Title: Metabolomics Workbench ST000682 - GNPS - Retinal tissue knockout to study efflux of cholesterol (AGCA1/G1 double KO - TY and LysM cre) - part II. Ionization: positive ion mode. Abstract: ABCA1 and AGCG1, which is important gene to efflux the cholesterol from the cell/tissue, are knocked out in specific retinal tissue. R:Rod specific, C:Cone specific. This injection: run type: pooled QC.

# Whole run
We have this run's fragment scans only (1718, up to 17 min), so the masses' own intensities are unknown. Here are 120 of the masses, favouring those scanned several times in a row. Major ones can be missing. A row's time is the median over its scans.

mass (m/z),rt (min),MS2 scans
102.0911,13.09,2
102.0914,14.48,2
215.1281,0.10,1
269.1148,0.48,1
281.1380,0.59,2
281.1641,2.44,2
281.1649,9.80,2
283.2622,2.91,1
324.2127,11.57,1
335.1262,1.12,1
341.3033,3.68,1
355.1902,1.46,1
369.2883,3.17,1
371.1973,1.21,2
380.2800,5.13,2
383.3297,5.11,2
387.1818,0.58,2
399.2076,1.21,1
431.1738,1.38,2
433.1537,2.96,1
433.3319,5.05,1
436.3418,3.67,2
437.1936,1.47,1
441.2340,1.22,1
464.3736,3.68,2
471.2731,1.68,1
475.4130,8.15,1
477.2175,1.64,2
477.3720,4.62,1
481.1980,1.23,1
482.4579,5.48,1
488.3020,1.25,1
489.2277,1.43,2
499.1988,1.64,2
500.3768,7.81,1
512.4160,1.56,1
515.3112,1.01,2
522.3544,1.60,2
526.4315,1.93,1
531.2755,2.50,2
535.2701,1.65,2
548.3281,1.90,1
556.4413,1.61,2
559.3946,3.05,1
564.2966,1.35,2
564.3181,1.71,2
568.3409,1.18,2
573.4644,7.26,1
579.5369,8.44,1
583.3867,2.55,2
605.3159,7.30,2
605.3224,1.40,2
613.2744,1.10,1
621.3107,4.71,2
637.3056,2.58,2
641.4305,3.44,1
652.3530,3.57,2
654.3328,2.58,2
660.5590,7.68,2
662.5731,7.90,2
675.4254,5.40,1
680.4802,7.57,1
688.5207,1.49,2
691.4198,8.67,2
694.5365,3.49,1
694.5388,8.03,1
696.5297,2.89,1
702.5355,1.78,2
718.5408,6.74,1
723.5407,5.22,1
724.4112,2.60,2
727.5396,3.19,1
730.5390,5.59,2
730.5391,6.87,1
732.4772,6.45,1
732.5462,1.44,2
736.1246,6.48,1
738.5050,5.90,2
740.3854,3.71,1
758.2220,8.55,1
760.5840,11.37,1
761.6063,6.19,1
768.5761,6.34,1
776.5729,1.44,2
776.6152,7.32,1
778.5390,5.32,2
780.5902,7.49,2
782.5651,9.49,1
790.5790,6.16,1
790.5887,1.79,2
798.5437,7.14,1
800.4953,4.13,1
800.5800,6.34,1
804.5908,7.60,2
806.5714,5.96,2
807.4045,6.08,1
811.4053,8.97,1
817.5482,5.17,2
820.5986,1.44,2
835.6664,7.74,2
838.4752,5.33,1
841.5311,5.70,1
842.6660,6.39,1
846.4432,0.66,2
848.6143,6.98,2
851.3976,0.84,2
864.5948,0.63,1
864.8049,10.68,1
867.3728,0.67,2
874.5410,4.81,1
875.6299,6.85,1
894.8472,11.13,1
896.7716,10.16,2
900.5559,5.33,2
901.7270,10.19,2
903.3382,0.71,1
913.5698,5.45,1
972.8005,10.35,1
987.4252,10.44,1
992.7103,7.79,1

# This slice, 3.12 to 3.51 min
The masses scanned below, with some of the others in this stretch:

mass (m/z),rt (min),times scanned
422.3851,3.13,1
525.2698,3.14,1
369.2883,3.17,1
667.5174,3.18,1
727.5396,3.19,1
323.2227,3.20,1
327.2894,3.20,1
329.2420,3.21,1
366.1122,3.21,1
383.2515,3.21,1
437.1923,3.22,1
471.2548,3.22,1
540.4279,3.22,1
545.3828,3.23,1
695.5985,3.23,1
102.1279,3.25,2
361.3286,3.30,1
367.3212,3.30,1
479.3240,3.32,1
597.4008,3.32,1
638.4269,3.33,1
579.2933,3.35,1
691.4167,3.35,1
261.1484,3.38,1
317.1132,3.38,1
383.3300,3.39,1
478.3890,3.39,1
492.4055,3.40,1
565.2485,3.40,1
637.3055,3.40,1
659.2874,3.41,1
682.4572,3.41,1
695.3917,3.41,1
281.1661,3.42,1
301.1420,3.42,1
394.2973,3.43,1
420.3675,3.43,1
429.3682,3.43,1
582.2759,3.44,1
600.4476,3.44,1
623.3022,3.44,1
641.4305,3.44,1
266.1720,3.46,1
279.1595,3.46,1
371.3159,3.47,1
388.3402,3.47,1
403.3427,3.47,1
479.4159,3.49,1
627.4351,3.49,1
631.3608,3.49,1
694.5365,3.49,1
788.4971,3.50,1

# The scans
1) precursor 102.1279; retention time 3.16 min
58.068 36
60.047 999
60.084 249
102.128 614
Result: Ion formula probably C6H16N+. Much of the strong signal is not assigned to this ion.

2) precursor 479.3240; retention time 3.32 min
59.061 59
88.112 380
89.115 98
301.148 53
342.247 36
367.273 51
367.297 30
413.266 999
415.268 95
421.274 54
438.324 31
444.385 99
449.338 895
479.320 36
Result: Low-mass fragments fit 88.112 C5H14N+, 59.061 C2H7N2+.

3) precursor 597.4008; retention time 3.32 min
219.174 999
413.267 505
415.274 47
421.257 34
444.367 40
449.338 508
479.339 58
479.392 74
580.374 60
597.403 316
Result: Not annotated.

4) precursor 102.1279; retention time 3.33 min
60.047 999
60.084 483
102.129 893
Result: Ion formula probably C6H16N+. Much of the strong signal is not assigned to this ion.

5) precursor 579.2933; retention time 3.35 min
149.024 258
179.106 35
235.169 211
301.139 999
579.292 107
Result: [2M+Na]+ of C16H22O4; a weak lead is Dibutyl phthalate, CCCCOC(=O)c1ccccc1C(=O)OCCCC or something close to it. Likely class: Benzene and substituted derivatives. Another ion of the same compound would help confirm this.
Assigned peaks: 579.292: C32H44NaO8+ precursor | 301.139: C16H22NaO4+ | 235.169: C15H23O2+ | 149.024: C8H5O3+

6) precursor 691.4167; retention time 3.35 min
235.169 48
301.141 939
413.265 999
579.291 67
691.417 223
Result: Ion formula probably C40H60NaO8+.
Assigned peaks: 691.417: C40H60NaO8+ precursor | 579.291: C32H44NaO8+ (loss of C8H16) | 413.265: C24H38NaO4+ | 301.141: C16H22NaO4+ | 235.169: C15H23O2+

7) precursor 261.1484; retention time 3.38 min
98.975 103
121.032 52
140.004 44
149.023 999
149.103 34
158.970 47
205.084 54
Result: Ion formula probably C16H21O3+.
Assigned peaks: 149.023: C8H5O3+ (loss of C8H16)
Possible structures for C16H22O4 [M+H-H2O]+ (probability): Dibutyl phthalate, CCCCOC(=O)c1ccccc1C(=O)OCCCC 0.23 | none of these 0.77

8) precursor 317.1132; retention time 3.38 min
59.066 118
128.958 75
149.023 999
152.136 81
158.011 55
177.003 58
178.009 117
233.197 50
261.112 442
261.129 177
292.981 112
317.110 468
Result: Ranked ion formulas (unconfirmed): C16H17N2O5+ 0.50. The first would be C16H16N2O5 as [M+H]+. If C16H17N2O5+: assigned product ions: 261.112 C15H17O4+, 149.023 C8H5O3+.

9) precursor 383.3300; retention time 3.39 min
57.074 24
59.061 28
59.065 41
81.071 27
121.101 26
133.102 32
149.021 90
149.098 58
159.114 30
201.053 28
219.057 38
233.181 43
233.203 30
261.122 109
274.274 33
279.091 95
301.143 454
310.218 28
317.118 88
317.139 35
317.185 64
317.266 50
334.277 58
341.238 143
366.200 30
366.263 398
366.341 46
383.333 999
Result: Low-mass fragments fit 121.101 C9H13+, 81.071 C6H9+, 59.061 C2H7N2+.

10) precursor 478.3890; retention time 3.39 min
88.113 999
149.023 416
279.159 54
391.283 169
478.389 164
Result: Ion formula probably C29H52NO4+.

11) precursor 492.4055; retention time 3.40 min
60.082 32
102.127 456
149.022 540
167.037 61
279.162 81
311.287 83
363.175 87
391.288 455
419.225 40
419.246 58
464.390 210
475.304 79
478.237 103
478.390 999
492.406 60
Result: Ion formula probably C30H54NO4+. The call may need more than this one scan.
Assigned peaks: 492.406: C30H54NO4+ precursor | 478.390: C29H52NO4+ (loss of CH2) | 149.022: C8H5O3+

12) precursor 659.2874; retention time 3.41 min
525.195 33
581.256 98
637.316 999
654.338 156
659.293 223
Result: Ion formula probably C33H50NaO8P2+. Much of the strong signal is not assigned to this ion.

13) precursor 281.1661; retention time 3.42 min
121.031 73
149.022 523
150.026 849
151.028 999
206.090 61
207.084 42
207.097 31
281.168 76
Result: Ion formula probably C16H23O4+. What was isolated is the M+2 isotope of that ion.

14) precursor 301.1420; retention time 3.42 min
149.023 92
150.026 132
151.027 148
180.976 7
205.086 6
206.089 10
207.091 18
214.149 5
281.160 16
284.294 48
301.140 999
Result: Ion formula C16H22NaO4+; adduct and structure open.

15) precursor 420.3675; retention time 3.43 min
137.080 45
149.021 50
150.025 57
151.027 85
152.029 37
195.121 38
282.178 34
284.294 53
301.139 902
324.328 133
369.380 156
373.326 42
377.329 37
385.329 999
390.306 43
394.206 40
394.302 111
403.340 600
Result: Mass differences fit NH3 to 403.340, H2O + NH3 to 385.329.

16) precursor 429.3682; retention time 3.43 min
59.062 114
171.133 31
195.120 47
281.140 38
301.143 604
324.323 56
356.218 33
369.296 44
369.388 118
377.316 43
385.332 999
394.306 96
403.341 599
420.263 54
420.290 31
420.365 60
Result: Ion formula probably C24H49N2O4+. Another ion of the same compound would help confirm this. Much of the strong signal is not assigned to this ion.

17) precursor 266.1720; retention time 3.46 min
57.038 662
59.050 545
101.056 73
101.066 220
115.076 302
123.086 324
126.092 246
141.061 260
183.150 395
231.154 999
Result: Low-mass fragments fit 126.092 C7H12NO+, 115.076 C6H11O2+, 59.050 C3H7O+.

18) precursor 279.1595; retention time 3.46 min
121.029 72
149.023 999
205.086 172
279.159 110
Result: [M+H]+ of C16H22O4; a weak lead is Dibutyl phthalate, CCCCOC(=O)c1ccccc1C(=O)OCCCC or something close to it. Likely class: Benzene and substituted derivatives.
Assigned peaks: 279.159: C16H23O4+ precursor | 205.086: C12H13O3+ (loss of C4H10O) | 149.023: C8H5O3+ (loss of C8H18O) | 121.029: C7H5O2+ (loss of C9H18O2)
Possible structures for C16H22O4 [M+H]+ (probability): Dibutyl phthalate, CCCCOC(=O)c1ccccc1C(=O)OCCCC 0.36 | Octyl hydrogen phthalate, CCCCCCCCOC(=O)c1ccccc1C(=O)O 0.08 | Butyl isobutyl phthalate, CCCCOC(=O)c1ccccc1C(=O)OCC(C)C 0.08 | Diisobutyl phthalate, CC(C)COC(=O)c1ccccc1C(=O)OCC(C)C 0.06 | none of these 0.42

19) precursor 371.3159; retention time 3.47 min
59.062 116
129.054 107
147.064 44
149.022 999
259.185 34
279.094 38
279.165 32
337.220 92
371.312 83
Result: Ion formula C22H43O4+; adduct and structure open. Another ion of the same compound would help confirm this.

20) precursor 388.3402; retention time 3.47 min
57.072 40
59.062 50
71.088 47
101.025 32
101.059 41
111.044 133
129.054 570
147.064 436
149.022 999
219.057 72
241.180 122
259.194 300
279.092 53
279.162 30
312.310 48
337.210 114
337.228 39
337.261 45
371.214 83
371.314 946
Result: Ion formula C22H46NO4+; adduct and structure open. Likely class: Fatty Acyls.
Assigned peaks: 371.314: C22H43O4+ (loss of NH3) | 147.064: C6H11O4+ | 129.054: C6H9O3+ | 111.044: C6H7O2+ | 101.059: C5H9O2+

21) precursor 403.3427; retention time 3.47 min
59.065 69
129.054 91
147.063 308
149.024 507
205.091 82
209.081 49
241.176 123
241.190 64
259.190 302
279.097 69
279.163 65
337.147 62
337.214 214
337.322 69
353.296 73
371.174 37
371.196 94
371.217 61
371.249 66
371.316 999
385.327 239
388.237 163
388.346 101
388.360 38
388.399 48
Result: Ion formula probably C23H47O5+.

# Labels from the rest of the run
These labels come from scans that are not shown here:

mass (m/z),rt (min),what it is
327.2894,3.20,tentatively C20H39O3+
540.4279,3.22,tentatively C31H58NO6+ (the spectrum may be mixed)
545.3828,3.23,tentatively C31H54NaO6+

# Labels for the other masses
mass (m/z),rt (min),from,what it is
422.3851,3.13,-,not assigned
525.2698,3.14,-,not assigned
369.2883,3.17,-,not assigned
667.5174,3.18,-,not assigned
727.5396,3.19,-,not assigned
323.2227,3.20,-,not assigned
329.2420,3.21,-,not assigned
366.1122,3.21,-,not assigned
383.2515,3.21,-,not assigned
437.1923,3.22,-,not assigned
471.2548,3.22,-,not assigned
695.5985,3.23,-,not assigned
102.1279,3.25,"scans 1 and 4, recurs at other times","tentatively C6H16N+ (the spectrum may be mixed) (perhaps background, or a peak's tail)"
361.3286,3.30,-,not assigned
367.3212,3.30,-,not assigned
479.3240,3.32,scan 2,not assigned
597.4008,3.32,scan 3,not assigned
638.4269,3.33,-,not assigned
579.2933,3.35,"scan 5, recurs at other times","tentatively Dibutyl phthalate or an isomer, C16H22O4 [2M+Na]+, usually a lab contaminant (perhaps background, or a peak's tail)"
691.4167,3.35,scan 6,tentatively C40H60NaO8+
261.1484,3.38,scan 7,tentatively C16H21O3+
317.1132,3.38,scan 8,not assigned
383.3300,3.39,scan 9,not assigned
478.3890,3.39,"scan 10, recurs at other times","tentatively C29H52NO4+ (perhaps background, or a peak's tail)"
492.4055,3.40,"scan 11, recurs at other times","tentatively C30H54NO4+ (perhaps background, or a peak's tail)"
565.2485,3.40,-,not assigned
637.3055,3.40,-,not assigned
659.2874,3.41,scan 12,tentatively C33H50NaO8P2+ (the spectrum may be mixed)
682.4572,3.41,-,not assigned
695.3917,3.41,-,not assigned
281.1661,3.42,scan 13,perhaps an isotope peak of C16H23O4+
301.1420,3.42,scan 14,probably C16H22NaO4+
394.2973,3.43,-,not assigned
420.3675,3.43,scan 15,not assigned
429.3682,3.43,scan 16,tentatively C24H49N2O4+ (the spectrum may be mixed)
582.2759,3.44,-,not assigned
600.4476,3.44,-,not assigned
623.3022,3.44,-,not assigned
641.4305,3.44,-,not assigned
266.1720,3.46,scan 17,not assigned
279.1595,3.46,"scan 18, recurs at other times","tentatively Dibutyl phthalate or an isomer, C16H22O4 [M+H]+, usually a lab contaminant (perhaps background, or a peak's tail)"
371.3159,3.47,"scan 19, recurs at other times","probably C22H43O4+ (perhaps background, or a peak's tail)"
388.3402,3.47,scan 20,C22H46NO4+
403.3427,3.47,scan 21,tentatively C23H47O5+
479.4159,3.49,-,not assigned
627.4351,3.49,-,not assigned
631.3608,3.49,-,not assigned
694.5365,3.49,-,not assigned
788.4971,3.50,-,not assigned